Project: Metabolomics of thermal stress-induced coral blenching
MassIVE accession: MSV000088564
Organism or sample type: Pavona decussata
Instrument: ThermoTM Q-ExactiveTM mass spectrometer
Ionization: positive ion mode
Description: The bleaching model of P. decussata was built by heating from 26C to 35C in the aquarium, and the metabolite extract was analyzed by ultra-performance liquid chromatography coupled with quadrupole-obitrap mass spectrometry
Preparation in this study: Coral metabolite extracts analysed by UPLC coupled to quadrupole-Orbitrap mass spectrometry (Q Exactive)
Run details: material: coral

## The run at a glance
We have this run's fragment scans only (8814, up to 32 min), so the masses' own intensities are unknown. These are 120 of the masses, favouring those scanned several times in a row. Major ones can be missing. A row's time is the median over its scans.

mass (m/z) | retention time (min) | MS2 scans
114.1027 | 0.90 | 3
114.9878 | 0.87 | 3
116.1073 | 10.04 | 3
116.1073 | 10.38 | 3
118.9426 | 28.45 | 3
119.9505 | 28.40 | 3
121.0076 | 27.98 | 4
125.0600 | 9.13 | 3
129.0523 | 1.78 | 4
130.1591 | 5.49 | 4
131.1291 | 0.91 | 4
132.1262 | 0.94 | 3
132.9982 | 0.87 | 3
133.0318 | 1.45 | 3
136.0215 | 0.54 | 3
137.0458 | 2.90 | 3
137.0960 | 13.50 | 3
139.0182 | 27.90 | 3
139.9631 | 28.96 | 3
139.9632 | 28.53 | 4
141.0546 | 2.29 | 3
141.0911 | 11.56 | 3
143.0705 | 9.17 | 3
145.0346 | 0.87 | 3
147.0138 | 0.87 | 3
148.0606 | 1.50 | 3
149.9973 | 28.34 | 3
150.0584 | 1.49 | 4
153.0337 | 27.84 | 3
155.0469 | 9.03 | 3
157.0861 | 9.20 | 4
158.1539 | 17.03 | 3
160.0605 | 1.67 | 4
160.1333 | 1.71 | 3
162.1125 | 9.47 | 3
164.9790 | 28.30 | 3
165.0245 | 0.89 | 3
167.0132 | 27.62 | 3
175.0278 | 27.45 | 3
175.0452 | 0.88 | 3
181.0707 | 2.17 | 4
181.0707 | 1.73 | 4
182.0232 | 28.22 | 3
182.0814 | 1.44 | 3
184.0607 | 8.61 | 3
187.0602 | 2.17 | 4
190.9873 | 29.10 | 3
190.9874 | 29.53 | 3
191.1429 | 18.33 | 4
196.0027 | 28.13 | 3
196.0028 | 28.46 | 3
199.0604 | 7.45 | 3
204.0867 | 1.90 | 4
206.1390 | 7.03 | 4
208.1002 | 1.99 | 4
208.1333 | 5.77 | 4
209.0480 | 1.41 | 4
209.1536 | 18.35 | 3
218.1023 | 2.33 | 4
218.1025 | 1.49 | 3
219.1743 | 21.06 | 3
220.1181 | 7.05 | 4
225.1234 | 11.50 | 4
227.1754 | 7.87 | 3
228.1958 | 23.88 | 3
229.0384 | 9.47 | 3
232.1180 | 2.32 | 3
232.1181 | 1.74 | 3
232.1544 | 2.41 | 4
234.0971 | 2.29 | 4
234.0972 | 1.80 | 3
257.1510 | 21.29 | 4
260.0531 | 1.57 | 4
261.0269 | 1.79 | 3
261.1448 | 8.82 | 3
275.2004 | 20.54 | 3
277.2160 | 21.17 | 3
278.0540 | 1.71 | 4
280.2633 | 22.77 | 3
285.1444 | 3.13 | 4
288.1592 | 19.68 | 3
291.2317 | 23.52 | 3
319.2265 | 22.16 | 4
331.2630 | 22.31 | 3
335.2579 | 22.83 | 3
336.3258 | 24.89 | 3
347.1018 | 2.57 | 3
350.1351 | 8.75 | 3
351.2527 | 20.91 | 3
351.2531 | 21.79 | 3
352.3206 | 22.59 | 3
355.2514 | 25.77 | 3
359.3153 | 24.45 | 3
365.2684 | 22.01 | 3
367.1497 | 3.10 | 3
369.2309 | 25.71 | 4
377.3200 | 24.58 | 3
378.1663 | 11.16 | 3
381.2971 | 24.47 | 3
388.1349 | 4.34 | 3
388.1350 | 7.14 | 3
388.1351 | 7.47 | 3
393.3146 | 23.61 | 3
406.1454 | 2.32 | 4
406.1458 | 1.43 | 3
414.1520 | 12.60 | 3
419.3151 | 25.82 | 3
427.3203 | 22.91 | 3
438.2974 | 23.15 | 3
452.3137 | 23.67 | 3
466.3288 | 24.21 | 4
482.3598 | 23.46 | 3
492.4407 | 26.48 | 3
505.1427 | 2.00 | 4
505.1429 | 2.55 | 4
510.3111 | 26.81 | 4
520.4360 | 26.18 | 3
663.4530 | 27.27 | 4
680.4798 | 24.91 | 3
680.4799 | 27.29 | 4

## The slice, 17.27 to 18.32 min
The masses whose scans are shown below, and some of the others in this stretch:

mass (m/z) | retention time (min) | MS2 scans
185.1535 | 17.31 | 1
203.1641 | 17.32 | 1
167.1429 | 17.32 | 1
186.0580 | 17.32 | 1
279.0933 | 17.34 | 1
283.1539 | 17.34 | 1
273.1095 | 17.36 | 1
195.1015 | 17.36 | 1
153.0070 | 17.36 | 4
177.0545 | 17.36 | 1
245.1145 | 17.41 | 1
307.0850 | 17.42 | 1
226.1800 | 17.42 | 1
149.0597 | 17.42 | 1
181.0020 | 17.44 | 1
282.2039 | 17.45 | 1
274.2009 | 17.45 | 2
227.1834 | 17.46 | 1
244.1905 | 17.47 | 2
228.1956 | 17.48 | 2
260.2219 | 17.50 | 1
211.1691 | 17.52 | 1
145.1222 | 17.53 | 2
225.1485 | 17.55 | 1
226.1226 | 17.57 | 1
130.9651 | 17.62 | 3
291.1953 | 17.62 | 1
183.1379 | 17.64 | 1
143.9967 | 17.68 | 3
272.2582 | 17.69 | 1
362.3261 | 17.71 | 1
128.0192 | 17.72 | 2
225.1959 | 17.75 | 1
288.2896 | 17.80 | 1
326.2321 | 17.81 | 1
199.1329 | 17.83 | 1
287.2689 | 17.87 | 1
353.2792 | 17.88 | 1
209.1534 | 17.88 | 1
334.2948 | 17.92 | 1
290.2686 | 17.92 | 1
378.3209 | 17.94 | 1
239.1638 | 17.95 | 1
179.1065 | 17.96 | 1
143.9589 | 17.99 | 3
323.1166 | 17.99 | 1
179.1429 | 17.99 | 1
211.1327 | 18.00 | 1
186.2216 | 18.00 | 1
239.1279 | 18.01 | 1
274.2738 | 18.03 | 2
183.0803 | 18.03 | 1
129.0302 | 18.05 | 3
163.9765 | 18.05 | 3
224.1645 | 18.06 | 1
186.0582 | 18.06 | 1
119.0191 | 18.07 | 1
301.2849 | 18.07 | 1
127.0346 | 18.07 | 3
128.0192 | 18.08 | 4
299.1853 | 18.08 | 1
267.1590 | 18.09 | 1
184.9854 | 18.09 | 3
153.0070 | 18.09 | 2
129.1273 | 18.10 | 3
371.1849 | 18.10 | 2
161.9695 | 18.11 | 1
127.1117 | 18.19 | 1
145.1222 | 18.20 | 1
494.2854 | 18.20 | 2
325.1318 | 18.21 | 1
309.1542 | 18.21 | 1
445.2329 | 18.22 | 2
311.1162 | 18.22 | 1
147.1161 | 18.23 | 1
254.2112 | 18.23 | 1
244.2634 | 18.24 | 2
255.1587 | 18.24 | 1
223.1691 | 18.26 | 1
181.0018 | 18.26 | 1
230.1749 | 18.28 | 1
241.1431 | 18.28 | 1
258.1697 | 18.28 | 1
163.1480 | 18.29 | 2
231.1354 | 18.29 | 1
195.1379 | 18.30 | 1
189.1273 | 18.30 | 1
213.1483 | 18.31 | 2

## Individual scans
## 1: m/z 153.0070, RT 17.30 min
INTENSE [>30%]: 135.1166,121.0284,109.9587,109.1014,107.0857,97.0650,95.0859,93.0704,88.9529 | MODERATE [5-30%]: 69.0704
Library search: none. Formula: undetermined.

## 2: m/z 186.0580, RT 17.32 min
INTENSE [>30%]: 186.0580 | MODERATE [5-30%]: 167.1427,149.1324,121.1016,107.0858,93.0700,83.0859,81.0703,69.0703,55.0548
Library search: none. Formula: undetermined. Low-mass fragments fit 107.0858 C8H11+, 93.0700 C7H9+, 83.0859 C6H11+, 81.0703 C6H9+, 69.0703 C5H9+, 55.0548 C4H7+.

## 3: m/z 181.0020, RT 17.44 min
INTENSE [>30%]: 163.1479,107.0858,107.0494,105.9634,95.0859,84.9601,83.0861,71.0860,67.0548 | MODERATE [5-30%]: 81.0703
Reads as inorganic or metal-containing ion. A better scan would help confirm this.

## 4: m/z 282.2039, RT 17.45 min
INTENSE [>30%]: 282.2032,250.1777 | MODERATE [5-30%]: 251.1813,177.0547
Tentatively CCCCCCCCCCCNC(CO)C(=O)O or a related isomer (C14H29NO3, [M+Na]+). Class: Carboxylic acids and derivatives. Another ion of the same compound would help confirm this.
Fragment ions:
250.1777: C13H25NNaO2+
282.2032: precursor

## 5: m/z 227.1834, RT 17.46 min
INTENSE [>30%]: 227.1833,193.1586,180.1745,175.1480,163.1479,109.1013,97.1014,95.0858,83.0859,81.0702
The ion is C13H24NO2+. The selected precursor is its M+1 isotope peak.

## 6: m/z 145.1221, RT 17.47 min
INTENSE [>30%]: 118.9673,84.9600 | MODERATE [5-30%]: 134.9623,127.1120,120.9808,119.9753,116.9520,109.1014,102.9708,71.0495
C8H17O2+; most likely C8H16O2 as [M+H]+. No structure assigned. Much of the strong signal is not assigned to this ion.

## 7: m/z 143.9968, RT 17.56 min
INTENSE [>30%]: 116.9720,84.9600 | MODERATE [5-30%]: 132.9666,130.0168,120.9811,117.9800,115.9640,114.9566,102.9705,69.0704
Reads as inorganic or metal-containing ion.

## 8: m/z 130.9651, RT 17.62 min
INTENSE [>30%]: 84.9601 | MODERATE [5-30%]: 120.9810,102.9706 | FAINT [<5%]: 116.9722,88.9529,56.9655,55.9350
Reads as inorganic or metal-containing ion.

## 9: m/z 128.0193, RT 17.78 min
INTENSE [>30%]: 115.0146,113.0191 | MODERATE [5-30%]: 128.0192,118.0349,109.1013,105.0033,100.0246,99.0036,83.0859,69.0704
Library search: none. Formula: undetermined. Losses from the precursor: CO to 100.0246.

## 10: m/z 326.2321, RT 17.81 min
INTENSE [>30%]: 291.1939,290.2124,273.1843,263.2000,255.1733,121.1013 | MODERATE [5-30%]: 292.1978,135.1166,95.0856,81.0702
The ion is C18H32NO4+.

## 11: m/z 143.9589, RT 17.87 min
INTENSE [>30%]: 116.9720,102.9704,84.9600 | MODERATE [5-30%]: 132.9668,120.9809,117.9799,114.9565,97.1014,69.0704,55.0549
Reads as inorganic or metal-containing ion.

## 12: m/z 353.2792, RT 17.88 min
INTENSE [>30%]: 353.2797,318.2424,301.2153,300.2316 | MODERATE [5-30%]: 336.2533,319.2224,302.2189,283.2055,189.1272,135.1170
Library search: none. Formula: undetermined. Losses from the precursor: NH3 to 336.2533, H2O + NH3 to 318.2424. Low-mass fragments fit 135.1170 C10H15+.

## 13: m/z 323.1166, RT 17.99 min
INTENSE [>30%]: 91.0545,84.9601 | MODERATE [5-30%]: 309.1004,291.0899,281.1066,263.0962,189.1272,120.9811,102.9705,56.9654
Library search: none. Formula: undetermined. Losses from the precursor: C2H2O to 281.1066, C2H4O2 to 263.0962. Low-mass fragments fit 91.0545 C7H7+. Possible markers: 91.0545 (benzyl or tropylium).

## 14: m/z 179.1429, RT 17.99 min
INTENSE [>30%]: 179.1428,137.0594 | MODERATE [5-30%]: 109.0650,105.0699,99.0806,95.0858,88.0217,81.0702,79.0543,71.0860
The ion is C12H19O+.
Fragment ions:
71.0860: C5H11+
79.0543: C6H7+
81.0702: C6H9+
95.0858: C7H11+
99.0806: C6H11O+
105.0699: C8H9+
109.0650: C7H9O+
179.1428: precursor

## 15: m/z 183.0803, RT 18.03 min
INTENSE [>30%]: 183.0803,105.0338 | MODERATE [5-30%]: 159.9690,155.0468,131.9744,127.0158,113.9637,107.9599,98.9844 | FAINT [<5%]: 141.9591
[M+H]+ of C13H10O, probably Benzophenone, O=C(c1ccccc1)c1ccccc1. Class: Benzene and substituted derivatives. A better scan would help confirm this.
Chance of each structure for C13H10O [M+H]+:
Benzophenone, O=C(c1ccccc1)c1ccccc1 (89%)
something else (11%)
Fragment ions:
105.0338: C7H5O+ benzoyl
183.0803: precursor

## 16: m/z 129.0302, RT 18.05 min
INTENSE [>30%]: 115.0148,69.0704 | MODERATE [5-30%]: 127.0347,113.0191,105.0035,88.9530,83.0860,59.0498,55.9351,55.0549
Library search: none. Formula: undetermined.

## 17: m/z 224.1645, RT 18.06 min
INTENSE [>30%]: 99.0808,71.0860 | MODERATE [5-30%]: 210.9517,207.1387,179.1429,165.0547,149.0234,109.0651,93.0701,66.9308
C13H22NO2+; most likely C13H18O2 as [M+NH4]+. No structure assigned.
Fragment ions:
71.0860: C5H11+
93.0701: C7H9+
99.0808: C6H11O+
109.0651: C7H9O+
179.1429: C12H19O+
207.1387: C13H19O2+

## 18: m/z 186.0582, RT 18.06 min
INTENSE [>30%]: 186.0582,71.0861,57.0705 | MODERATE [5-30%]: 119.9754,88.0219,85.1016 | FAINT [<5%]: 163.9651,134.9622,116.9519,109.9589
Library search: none. Formula: undetermined. Low-mass fragments fit 71.0861 C5H11+, 57.0705 C4H9+.

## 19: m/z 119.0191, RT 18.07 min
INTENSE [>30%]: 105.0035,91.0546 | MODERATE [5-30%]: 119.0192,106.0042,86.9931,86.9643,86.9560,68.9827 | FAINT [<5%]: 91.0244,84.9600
Likely magnesium adduct ion: MgC2H7O4+.

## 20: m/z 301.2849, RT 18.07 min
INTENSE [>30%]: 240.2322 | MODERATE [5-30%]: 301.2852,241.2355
Tentatively lauramidopropyl dimethylamine oxide, CCCCCCCCCCCC(=O)NCCC[N+](C)(C)[O-] or a related isomer (C17H36N2O2, [M+H]+).
Fragment ions:
240.2322: C15H30NO+
301.2852: precursor

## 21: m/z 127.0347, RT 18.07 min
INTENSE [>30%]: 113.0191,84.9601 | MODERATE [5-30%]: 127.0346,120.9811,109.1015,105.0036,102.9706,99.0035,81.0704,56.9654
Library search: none. Formula: undetermined. Losses from the precursor: C2H4 to 99.0035.

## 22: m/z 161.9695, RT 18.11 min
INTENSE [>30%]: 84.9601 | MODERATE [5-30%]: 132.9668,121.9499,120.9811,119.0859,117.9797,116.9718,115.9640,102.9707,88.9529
Reads as inorganic or metal-containing ion.

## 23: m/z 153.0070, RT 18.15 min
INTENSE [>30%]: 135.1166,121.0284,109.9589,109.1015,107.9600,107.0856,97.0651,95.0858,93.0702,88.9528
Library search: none. Formula: undetermined.

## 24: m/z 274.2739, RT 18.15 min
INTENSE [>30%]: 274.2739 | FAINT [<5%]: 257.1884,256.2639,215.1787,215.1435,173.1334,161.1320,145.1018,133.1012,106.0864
Tentative composition C16H36NO2+.

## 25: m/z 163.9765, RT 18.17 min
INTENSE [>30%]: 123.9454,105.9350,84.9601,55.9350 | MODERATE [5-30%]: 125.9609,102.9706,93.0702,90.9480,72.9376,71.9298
Reads as inorganic or metal-containing ion.

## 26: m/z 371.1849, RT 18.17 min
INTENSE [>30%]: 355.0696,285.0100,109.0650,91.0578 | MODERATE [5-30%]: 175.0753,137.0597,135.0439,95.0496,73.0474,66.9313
C22H27O5+; most likely C22H26O5 as [M+H]+. No structure assigned. Much of the strong signal is not assigned to this ion.

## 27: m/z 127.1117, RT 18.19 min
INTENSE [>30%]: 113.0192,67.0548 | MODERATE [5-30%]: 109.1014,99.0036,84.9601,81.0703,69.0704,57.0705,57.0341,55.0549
C8H15O+; most likely C8H14O as [M+H]+. No structure assigned.
Chance of each structure for C8H14O [M+H]+:
Oct-1-en-3-one, C=CC(=O)CCCCC (13%)
5-methylhept-4-enal, CCC(C)=CCCC=O (4%)
something else (83%)
Fragment ions:
55.0549: C4H7+
57.0341: C3H5O+
57.0705: C4H9+
67.0548: C5H7+
69.0704: C5H9+
81.0703: C6H9+
109.1014: C8H13+

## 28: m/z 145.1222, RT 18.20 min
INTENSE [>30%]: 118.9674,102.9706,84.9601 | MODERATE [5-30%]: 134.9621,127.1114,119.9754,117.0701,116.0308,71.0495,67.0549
C8H17O2+; most likely C8H16O2 as [M+H]+. No structure assigned. Much of the strong signal is not assigned to this ion.

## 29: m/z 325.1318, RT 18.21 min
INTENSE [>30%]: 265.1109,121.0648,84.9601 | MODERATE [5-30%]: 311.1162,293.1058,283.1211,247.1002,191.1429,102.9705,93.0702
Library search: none. Formula: undetermined. Losses from the precursor: CH4O to 293.1058, C2H2O to 283.1211, C2H4O2 to 265.1109. Low-mass fragments fit 121.0648 C8H9O+, 93.0702 C7H9+.

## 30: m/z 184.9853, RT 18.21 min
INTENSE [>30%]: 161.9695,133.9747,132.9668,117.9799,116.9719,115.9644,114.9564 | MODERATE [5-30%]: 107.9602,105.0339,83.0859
Reads as inorganic or metal-containing ion.

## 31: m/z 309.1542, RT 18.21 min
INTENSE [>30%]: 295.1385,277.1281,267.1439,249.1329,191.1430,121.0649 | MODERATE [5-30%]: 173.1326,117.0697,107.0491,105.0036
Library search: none. Ranked ion formulas (unconfirmed): C13H25O8+ 0.64. Top candidate: [M+H]+ of C13H24O8. Assuming C13H25O8+: fragment formulas: 295.1385 C12H23O8+, 277.1281 C12H21O7+, 267.1439 C11H23O7+, 249.1329 C11H21O6+, 121.0649 C8H9O+, 117.0697 C9H9+, 107.0491 C7H7O+. Losses from the precursor: CH4O to 277.1281, C2H2O to 267.1439, C2H4O2 to 249.1329.

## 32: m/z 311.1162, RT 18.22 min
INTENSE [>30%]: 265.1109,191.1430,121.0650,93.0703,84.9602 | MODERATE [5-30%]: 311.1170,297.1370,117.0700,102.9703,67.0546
Likely calcium adduct ion: CaC14H23O5+.

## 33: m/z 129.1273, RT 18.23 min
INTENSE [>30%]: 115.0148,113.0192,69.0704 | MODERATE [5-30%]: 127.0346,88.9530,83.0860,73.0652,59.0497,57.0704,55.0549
C8H17O+; most likely C8H16O as [M+H]+. No structure assigned. Much of the strong signal is not assigned to this ion.

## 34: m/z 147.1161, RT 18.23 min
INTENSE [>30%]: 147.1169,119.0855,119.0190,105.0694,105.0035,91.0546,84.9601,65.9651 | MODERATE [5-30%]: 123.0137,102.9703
Tentative composition C11H15+. The call may need more than this one scan.

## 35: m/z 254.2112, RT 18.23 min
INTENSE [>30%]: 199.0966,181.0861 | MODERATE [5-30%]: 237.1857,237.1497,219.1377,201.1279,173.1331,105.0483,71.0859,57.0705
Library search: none. Formula: undetermined. Low-mass fragments fit 71.0859 C5H11+, 57.0705 C4H9+.

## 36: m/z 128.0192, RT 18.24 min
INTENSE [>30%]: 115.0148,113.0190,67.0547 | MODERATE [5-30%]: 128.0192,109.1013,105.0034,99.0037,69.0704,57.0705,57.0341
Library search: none. Formula: undetermined.

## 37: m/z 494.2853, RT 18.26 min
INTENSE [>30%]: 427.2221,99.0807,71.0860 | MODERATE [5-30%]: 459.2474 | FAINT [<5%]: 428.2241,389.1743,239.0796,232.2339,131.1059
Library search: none. Ranked ion formulas (unconfirmed): C25H40N3O7+ 0.11. Low-mass fragments fit 99.0807 C6H11O+, 71.0860 C5H11+.

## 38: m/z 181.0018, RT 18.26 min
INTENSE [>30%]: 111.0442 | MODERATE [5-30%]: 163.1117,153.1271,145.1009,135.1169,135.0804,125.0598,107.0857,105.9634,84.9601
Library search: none. Formula: undetermined.

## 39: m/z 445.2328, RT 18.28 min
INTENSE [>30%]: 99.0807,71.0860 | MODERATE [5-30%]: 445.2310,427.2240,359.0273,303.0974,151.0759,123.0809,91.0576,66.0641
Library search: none. Ranked ion formulas (unconfirmed): C24H33N2O6+ 0.79. Top candidate: [M+H]+ of C24H32N2O6. Assuming C24H33N2O6+: fragment formulas: 427.2240 C24H31N2O5+, 303.0974 C15H15N2O5+, 151.0759 C9H11O2+, 123.0809 C8H11O+, 99.0807 C6H11O+, 71.0860 C5H11+.

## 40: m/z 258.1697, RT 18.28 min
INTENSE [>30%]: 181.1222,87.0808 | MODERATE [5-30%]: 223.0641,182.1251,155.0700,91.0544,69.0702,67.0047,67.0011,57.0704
C13H24NO4+; most likely C13H20O4 as [M+NH4]+. No structure assigned.
Fragment ions:
57.0704: C4H9+
69.0702: C5H9+
87.0808: C5H11O+
91.0544: C7H7+
155.0700: C8H11O3+
181.1222: C11H17O2+

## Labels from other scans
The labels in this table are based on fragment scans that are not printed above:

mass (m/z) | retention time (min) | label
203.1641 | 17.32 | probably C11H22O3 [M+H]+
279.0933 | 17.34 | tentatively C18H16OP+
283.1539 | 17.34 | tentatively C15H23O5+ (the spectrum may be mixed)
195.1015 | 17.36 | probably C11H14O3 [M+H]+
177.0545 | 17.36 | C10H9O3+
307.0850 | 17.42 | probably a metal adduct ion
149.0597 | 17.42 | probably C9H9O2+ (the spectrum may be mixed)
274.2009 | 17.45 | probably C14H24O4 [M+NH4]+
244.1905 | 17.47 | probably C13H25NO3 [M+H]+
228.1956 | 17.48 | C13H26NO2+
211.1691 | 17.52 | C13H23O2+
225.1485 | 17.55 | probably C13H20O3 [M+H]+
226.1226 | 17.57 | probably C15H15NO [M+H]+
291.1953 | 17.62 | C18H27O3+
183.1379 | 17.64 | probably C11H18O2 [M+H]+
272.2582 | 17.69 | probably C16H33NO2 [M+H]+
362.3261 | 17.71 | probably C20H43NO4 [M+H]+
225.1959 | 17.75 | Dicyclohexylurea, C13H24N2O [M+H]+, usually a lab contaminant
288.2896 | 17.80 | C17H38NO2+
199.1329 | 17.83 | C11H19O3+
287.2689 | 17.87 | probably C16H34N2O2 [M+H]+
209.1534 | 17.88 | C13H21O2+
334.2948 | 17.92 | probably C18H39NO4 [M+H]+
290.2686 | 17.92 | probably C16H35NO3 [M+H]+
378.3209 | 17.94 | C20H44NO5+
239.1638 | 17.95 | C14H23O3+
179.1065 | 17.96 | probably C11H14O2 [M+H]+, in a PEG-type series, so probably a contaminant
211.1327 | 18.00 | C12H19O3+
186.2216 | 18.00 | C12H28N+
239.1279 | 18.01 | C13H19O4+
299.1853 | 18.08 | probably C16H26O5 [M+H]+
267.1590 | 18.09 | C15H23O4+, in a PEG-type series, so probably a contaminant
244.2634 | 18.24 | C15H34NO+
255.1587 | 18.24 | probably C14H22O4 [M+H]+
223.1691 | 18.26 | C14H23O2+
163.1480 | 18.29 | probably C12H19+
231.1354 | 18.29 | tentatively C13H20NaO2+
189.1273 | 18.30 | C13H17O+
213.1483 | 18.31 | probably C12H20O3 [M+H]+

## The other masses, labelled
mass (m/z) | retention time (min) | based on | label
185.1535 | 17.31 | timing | probably [M+H-H2O]+ of the molecule that gives 203.1641 (C11H22O3)
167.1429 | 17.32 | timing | probably [M+H-2H2O]+ of the molecule that gives 203.1641 (C11H22O3)
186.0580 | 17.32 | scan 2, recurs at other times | unknown (perhaps background, or a peak's tail)
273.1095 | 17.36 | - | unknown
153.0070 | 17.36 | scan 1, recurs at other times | unknown (perhaps background, or a peak's tail)
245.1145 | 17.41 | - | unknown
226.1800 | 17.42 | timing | probably [M+H-H2O]+ of the molecule that gives 244.1905 (C13H25NO3)
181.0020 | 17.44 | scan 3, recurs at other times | probably an inorganic or metal-containing ion (perhaps background, or a peak's tail)
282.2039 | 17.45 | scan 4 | tentatively CCCCCCCCCCCNC(CO)C(=O)O or an isomer, C14H29NO3 [M+Na]+
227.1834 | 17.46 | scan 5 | perhaps an isotope peak of C13H24NO2+
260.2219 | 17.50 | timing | probably [M+H]+ of the molecule that gives 282.2039 (tentatively CCCCCCCCCCCNC(CO)C(=O)O or an isomer)
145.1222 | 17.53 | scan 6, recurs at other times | probably C8H16O2 [M+H]+ (the spectrum may be mixed) (perhaps background, or a peak's tail)
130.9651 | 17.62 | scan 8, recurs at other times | probably an inorganic or metal-containing ion (perhaps background, or a peak's tail)
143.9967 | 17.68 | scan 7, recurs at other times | probably an inorganic or metal-containing ion (perhaps background, or a peak's tail)
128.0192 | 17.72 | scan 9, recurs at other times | unknown (perhaps background, or a peak's tail)
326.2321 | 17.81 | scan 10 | probably C18H32NO4+
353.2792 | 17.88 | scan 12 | unknown
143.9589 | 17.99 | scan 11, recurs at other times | probably an inorganic or metal-containing ion (perhaps background, or a peak's tail)
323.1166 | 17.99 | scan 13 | unknown
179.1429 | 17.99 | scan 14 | C12H19O+
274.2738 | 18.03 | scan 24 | tentatively C16H36NO2+
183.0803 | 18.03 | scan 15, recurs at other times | likely Benzophenone, C13H10O [M+H]+, usually a lab contaminant (perhaps background, or a peak's tail)
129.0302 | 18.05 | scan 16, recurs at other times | unknown (perhaps background, or a peak's tail)
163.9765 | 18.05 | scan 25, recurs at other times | probably an inorganic or metal-containing ion (perhaps background, or a peak's tail)
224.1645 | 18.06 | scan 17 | probably C13H18O2 [M+NH4]+
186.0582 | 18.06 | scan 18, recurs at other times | unknown (perhaps background, or a peak's tail)
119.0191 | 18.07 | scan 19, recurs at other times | probably a magnesium adduct ion (perhaps background, or a peak's tail)
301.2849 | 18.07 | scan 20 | tentatively lauramidopropyl dimethylamine oxide or an isomer, C17H36N2O2 [M+H]+, usually a lab contaminant
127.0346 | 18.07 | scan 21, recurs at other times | unknown (perhaps background, or a peak's tail)
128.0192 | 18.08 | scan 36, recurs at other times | unknown (perhaps background, or a peak's tail)
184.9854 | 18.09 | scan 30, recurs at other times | probably an inorganic or metal-containing ion (perhaps background, or a peak's tail)
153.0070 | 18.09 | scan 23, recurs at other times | unknown (perhaps background, or a peak's tail)
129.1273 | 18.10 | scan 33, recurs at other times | probably C8H16O [M+H]+ (the spectrum may be mixed) (perhaps background, or a peak's tail)
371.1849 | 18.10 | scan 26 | probably C22H26O5 [M+H]+ (the spectrum may be mixed)
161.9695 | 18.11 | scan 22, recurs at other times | probably an inorganic or metal-containing ion (perhaps background, or a peak's tail)
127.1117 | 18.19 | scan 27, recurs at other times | probably C8H14O [M+H]+ (perhaps background, or a peak's tail)
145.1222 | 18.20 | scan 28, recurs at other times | probably C8H16O2 [M+H]+ (the spectrum may be mixed) (perhaps background, or a peak's tail)
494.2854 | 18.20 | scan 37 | unknown
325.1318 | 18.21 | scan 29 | unknown
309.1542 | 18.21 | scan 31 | unknown
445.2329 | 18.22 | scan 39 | unknown
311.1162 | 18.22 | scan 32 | probably a calcium adduct ion
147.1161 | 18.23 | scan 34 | tentatively C11H15+
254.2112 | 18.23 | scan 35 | unknown
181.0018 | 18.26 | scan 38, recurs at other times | unknown (perhaps background, or a peak's tail)
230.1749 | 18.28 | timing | probably [M+NH4]+ of the molecule that gives 213.1483 (C12H20O3)
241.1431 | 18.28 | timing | probably [M+H]+ of the molecule that gives 258.1697 (C13H20O4)
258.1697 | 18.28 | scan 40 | probably C13H20O4 [M+NH4]+
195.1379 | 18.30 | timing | probably [M+H-H2O]+ of the molecule that gives 213.1483 (C12H20O3)

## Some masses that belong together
- At 17.32 min, 3 masses probably come from one molecule, C11H22O3: 203.1641 [M+H]+, 185.1535 [M+H-H2O]+ and 167.1429 [M+H-2H2O]+.
- At 17.45 min, 2 masses probably come from one molecule, tentatively CCCCCCCCCCCNC(CO)C(=O)O or an isomer (C14H29NO3): 282.2039 [M+Na]+ and 260.2219 [M+H]+.
- At 17.47 min, 2 masses probably come from one molecule, C13H25NO3: 244.1905 [M+H]+ and 226.1800 [M+H-H2O]+.
- At 18.28 min, 2 masses probably come from one molecule, C13H20O4: 258.1697 [M+NH4]+ and 241.1431 [M+H]+.
- At 18.31 min, 3 masses probably come from one molecule, C12H20O3: 213.1483 [M+H]+, 230.1749 [M+NH4]+ and 195.1379 [M+H-H2O]+.